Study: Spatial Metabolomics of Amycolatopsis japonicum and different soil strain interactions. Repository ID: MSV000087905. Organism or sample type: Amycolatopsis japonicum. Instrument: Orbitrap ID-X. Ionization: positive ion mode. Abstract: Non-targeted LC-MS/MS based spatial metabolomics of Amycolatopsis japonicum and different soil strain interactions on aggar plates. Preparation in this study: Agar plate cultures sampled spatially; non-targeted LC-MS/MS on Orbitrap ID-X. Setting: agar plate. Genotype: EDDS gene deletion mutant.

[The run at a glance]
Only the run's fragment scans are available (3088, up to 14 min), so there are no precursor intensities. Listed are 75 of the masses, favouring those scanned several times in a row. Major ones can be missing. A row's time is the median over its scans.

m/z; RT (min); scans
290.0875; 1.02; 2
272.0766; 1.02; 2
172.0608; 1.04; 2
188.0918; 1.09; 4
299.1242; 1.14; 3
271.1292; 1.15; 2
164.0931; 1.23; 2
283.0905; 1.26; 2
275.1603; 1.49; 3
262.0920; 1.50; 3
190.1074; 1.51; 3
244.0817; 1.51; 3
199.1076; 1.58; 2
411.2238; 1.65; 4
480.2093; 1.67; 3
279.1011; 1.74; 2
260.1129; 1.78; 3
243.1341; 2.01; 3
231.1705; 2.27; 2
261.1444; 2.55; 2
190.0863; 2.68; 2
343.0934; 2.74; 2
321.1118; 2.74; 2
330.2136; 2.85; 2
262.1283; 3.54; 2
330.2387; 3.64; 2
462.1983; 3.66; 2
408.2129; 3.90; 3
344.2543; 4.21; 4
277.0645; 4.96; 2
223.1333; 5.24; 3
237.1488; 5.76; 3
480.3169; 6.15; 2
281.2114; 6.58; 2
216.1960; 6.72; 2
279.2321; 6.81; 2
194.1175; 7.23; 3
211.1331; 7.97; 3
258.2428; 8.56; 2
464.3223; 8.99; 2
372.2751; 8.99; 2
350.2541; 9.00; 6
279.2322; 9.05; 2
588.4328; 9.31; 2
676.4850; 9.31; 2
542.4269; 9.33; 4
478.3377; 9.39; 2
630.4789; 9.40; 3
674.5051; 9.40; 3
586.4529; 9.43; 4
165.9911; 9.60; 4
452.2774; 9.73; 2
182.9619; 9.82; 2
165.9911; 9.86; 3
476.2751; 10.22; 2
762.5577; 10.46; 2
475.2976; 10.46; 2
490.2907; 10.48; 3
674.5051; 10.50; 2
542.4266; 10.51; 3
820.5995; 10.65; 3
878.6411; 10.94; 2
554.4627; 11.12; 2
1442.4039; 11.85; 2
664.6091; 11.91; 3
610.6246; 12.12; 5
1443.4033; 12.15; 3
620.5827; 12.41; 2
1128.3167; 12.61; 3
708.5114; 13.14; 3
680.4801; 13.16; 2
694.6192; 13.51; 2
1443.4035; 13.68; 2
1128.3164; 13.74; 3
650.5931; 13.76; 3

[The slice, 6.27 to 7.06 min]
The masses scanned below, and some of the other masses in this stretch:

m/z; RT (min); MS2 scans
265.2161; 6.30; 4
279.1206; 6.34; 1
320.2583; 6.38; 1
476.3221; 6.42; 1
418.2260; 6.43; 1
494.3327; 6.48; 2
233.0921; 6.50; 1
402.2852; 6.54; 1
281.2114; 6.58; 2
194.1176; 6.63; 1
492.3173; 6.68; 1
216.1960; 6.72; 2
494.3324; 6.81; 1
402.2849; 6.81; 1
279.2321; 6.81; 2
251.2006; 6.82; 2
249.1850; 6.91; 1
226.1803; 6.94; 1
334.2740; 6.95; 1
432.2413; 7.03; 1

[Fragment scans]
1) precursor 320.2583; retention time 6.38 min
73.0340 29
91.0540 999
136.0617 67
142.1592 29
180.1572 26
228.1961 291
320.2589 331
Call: Likely formula C20H34NO2 ([M]+, ion C20H34NO2+).
Ranked candidates for C20H34NO2 [M]+:
- 0.20 C[N+](C)(CCCCCCCCCCC(=O)O)Cc1ccccc1 (in silico)
- 0.80 not listed
Fragment ions:
- 91.0540: C7H7+
- 228.1961: C13H26NO2+ loss of C7H8
- 320.2589: C20H34NO2+ (precursor)

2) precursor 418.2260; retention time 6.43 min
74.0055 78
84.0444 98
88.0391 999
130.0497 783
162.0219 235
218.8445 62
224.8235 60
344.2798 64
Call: Ranked ion formulas (unconfirmed): C20H36NO6S+, score 0.74. The first would be C20H35NO6S as [M+H]+. If C20H36NO6S+: assigned product ions: 162.0219 C5H8NO3S+, 130.0497 C5H8NO3+, 88.0391 C3H6NO2+, 84.0444 C4H6NO+, 74.0055 C2H4NS+.

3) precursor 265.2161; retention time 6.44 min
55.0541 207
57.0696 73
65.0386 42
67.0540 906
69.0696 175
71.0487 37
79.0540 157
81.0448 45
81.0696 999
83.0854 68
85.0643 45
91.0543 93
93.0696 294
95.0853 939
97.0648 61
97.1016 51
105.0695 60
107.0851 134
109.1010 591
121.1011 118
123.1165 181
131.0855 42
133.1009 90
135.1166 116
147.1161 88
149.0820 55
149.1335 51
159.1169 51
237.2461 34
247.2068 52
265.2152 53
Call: Composition C17H29O2+; not identified further.
Fragment ions:
- 55.0541: C4H7+
- 57.0696: C4H9+
- 65.0386: C5H5+
- 67.0540: C5H7+
- 69.0696: C5H9+
- 79.0540: C6H7+
- 81.0696: C6H9+
- 83.0854: C6H11+
- 85.0643: C5H9O+
- 91.0543: C7H7+
- 93.0696: C7H9+
- 95.0853: C7H11+
- 97.0648: C6H9O+
- 97.1016: C7H13+
- 105.0695: C8H9+
- 107.0851: C8H11+
- 109.1010: C8H13+
- 121.1011: C9H13+
- 123.1165: C9H15+
- 131.0855: C10H11+
- 133.1009: C10H13+
- 135.1166: C10H15+
- 147.1161: C11H15+
- 265.2152: C17H29O2+ (precursor)

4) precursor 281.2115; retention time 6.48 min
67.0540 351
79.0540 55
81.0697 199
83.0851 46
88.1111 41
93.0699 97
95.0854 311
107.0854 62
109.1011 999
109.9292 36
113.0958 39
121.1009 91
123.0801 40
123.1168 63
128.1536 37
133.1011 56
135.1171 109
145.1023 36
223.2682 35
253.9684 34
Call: Composition C17H29O3+; not identified further.
Fragment ions:
- 67.0540: C5H7+
- 79.0540: C6H7+
- 81.0697: C6H9+
- 83.0851: C6H11+
- 93.0699: C7H9+
- 95.0854: C7H11+
- 107.0854: C8H11+
- 109.1011: C8H13+
- 121.1009: C9H13+
- 123.1168: C9H15+
- 133.1011: C10H13+
- 135.1171: C10H15+

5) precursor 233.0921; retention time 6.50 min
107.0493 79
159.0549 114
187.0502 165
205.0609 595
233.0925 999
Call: C12H12N2O3, seen as [M+H]+; assigned to nalidixic acid, CCn1cc(C(=O)O)c(=O)c2ccc(C)nc21.
Ranked candidates for C12H12N2O3 [M+H]+:
- 0.92 nalidixic acid, CCn1cc(C(=O)O)c(=O)c2ccc(C)nc21
- 0.08 not listed
Fragment ions:
- 107.0493: C7H7O+
- 159.0549: C9H7N2O+ loss of C3H6O2
- 187.0502: C10H7N2O2+ loss of C2H6O
- 205.0609: C10H9N2O3+ loss of C2H4
- 233.0925: C12H13N2O3+ (precursor)

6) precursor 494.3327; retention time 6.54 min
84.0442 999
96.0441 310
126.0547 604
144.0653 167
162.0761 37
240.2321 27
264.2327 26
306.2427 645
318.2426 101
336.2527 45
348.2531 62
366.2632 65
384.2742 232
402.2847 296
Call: Tentative composition C24H48NO9+.
Fragment ions:
- 84.0442: C4H6NO+
- 96.0441: C5H6NO+
- 126.0547: C6H8NO2+
- 144.0653: C6H10NO3+
- 348.2531: C21H34NO3+
- 366.2632: C21H36NO4+
- 384.2742: C21H38NO5+
- 402.2847: C21H40NO6+ loss of C3H8O3

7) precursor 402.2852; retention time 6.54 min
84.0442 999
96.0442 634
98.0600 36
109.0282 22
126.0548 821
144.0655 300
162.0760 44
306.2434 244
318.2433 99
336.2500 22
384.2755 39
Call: Composition C21H40NO6+; not identified further.
Fragment ions:
- 84.0442: C4H6NO+
- 96.0442: C5H6NO+
- 126.0548: C6H8NO2+
- 144.0655: C6H10NO3+
- 162.0760: C6H12NO4+
- 306.2434: C19H32NO2+
- 318.2433: C20H32NO2+

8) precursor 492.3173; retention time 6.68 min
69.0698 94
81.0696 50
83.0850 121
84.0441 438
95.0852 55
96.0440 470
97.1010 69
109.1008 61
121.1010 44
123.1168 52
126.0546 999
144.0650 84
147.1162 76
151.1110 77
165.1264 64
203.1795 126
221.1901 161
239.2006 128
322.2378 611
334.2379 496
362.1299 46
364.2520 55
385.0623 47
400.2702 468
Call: Low-mass fragments fit 147.1162 C11H15+, 144.0650 C6H10NO3+, 126.0546 C6H8NO2+, 123.1168 C9H15+, 109.1008 C8H13+, 97.1010 C7H13+, 96.0440 C5H6NO+, 95.0852 C7H11+, 84.0441 C4H6NO+, 83.0850 C6H11+, 81.0696 C6H9+, 69.0698 C5H9+.

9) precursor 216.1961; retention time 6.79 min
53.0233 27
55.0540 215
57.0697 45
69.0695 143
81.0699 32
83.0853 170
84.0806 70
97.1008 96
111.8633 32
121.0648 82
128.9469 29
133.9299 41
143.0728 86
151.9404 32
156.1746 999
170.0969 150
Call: Likely formula C12H25NO2 ([M+H]+, ion C12H26NO2+).
Fragment ions:
- 55.0540: C4H7+
- 57.0697: C4H9+
- 69.0695: C5H9+
- 83.0853: C6H11+
- 84.0806: C5H10N+
- 97.1008: C7H13+
- 156.1746: C10H22N+ loss of C2H4O2

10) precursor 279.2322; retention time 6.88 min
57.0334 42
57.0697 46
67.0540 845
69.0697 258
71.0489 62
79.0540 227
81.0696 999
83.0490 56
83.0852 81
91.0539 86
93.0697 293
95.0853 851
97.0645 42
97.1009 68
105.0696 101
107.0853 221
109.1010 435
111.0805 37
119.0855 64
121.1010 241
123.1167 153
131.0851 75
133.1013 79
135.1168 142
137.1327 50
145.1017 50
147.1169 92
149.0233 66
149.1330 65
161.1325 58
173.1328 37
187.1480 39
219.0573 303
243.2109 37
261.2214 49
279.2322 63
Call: Composition C18H31O2+; not identified further.
Fragment ions:
- 57.0334: C3H5O+
- 57.0697: C4H9+
- 67.0540: C5H7+
- 69.0697: C5H9+
- 71.0489: C4H7O+
- 79.0540: C6H7+
- 81.0696: C6H9+
- 83.0490: C5H7O+
- 83.0852: C6H11+
- 91.0539: C7H7+
- 93.0697: C7H9+
- 95.0853: C7H11+
- 97.0645: C6H9O+
- 97.1009: C7H13+
- 105.0696: C8H9+
- 107.0853: C8H11+
- 109.1010: C8H13+
- 119.0855: C9H11+
- 121.1010: C9H13+
- 123.1167: C9H15+
- 131.0851: C10H11+
- 133.1013: C10H13+
- 135.1168: C10H15+
- 137.1327: C10H17+
- 145.1017: C11H13+
- 147.1169: C11H15+
- 149.1330: C11H17+
- 161.1325: C12H17+
- 261.2214: C18H29O+ loss of H2O
- 279.2322: C18H31O2+ (precursor)

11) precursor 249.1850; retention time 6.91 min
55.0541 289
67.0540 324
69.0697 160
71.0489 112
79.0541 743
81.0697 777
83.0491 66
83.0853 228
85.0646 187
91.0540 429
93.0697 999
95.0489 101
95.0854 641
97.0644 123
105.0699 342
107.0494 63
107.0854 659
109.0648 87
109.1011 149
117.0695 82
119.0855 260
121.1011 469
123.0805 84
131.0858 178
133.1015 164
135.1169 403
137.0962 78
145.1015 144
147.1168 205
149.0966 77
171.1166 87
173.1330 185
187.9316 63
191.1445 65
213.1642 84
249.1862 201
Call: Composition C16H25O2+; not identified further.
Fragment ions:
- 55.0541: C4H7+
- 67.0540: C5H7+
- 69.0697: C5H9+
- 71.0489: C4H7O+
- 79.0541: C6H7+
- 81.0697: C6H9+
- 83.0491: C5H7O+
- 83.0853: C6H11+
- 85.0646: C5H9O+
- 91.0540: C7H7+
- 93.0697: C7H9+
- 95.0489: C6H7O+
- 95.0854: C7H11+
- 97.0644: C6H9O+
- 105.0699: C8H9+
- 107.0494: C7H7O+
- 107.0854: C8H11+
- 109.0648: C7H9O+
- 109.1011: C8H13+
- 117.0695: C9H9+
- 119.0855: C9H11+
- 121.1011: C9H13+
- 123.0805: C8H11O+
- 131.0858: C10H11+
- 133.1015: C10H13+
- 135.1169: C10H15+
- 137.0962: C9H13O+
- 145.1015: C11H13+
- 147.1168: C11H15+
- 149.0966: C10H13O+
- 171.1166: C13H15+
- 173.1330: C13H17+ loss of C3H8O2
- 213.1642: C16H21+ loss of 2 H2O
- 249.1862: C16H25O2+ (precursor)

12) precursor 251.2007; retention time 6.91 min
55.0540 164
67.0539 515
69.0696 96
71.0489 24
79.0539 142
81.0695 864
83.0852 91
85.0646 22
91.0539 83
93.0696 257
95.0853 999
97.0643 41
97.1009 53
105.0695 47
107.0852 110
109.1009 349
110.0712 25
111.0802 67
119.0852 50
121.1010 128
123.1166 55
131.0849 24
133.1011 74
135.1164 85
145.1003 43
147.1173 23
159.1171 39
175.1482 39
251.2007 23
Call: Composition C16H27O2+; not identified further.
Fragment ions:
- 55.0540: C4H7+
- 67.0539: C5H7+
- 69.0696: C5H9+
- 79.0539: C6H7+
- 81.0695: C6H9+
- 83.0852: C6H11+
- 91.0539: C7H7+
- 93.0696: C7H9+
- 95.0853: C7H11+
- 97.0643: C6H9O+
- 97.1009: C7H13+
- 105.0695: C8H9+
- 107.0852: C8H11+
- 109.1009: C8H13+
- 111.0802: C7H11O+
- 119.0852: C9H11+
- 121.1010: C9H13+
- 123.1166: C9H15+
- 133.1011: C10H13+
- 135.1164: C10H15+
- 251.2007: C16H27O2+ (precursor)

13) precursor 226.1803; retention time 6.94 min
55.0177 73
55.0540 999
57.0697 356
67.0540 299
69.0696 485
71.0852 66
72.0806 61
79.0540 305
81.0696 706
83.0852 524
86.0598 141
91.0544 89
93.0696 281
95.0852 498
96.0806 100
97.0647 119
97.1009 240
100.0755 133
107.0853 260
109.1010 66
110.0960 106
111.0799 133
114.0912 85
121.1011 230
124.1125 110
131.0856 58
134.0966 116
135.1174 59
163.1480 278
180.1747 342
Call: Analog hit: FA 13:1;O2 | [M+H-H2O]+ | delta -0.9840 | +HN -O. That gives C13H24NO2+. Reads as O replaced by NH (such as acid to amide). Treat the relationship as a lead only.
Fragment ions:
- 55.0177: C3H3O+
- 55.0540: C4H7+
- 57.0697: C4H9+
- 67.0540: C5H7+
- 69.0696: C5H9+
- 71.0852: C5H11+
- 72.0806: C4H10N+
- 79.0540: C6H7+
- 81.0696: C6H9+
- 83.0852: C6H11+
- 93.0696: C7H9+
- 95.0852: C7H11+
- 96.0806: C6H10N+
- 97.0647: C6H9O+
- 97.1009: C7H13+
- 100.0755: C5H10NO+
- 107.0853: C8H11+
- 109.1010: C8H13+
- 110.0960: C7H12N+
- 111.0799: C7H11O+
- 114.0912: C6H12NO+
- 121.1011: C9H13+
- 124.1125: C8H14N+
- 135.1174: C10H15+ loss of C3H9NO2
- 163.1480: C12H19+ loss of CH5NO2
- 180.1747: C12H22N+ loss of CH2O2

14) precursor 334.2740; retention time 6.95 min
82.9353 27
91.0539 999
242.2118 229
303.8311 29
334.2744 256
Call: Composition C21H36NO2+; not identified further.
Ranked candidates:
- 0.40 benzyl-(2-decoxy-2-oxoethyl)-dimethylazanium, CCCCCCCCCCOC(=O)C[N+](C)(C)Cc1ccccc1 as [M]+
- 0.14 benzyl N-tridecylcarbamate, CCCCCCCCCCCCCNC(=O)OCc1ccccc1 as [M+H]+
- 0.05 benzyl-dimethyl-(3-nonoxy-3-oxopropyl)azanium, CCCCCCCCCOC(=O)CC[N+](C)(C)Cc1ccccc1 as [M]+
- 0.41 not listed
Fragment ions:
- 91.0539: C7H7+
- 242.2118: C14H28NO2+ loss of C7H8
- 334.2744: C21H36NO2+ (precursor)

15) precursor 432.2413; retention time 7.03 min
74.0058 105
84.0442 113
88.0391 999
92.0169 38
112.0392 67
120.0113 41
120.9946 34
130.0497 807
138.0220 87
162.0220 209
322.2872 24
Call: Ranked ion formulas (unconfirmed): C21H38NO6S+, score 0.81. The first would be C21H37NO6S as [M+H]+. If C21H38NO6S+: assigned product ions: 162.0220 C5H8NO3S+, 138.0220 C3H8NO3S+, 130.0497 C5H8NO3+, 120.0113 C3H6NO2S+, 112.0392 C5H6NO2+, 88.0391 C3H6NO2+, 84.0442 C4H6NO+, 74.0058 C2H4NS+.

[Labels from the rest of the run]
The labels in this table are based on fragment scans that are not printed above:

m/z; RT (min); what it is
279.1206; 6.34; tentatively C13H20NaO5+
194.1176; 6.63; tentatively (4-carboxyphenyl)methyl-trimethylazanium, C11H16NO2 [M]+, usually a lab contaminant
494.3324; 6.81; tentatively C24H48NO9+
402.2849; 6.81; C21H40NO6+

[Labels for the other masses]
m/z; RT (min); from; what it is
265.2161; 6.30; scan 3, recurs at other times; C17H29O2+ (perhaps background, or a peak's tail)
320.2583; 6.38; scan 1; probably C20H34NO2 [M]+
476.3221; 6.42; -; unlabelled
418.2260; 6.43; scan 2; unlabelled
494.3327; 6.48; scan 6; tentatively C24H48NO9+
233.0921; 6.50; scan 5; nalidixic acid, C12H12N2O3 [M+H]+
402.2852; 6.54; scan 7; C21H40NO6+
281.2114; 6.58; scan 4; C17H29O3+
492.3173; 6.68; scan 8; unlabelled
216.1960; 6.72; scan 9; probably C12H25NO2 [M+H]+
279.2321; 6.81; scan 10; C18H31O2+
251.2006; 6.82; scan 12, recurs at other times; C16H27O2+ (perhaps background, or a peak's tail)
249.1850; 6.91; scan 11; C16H25O2+
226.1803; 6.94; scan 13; C13H24NO2+
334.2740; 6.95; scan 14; C21H36NO2+
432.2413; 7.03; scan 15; unlabelled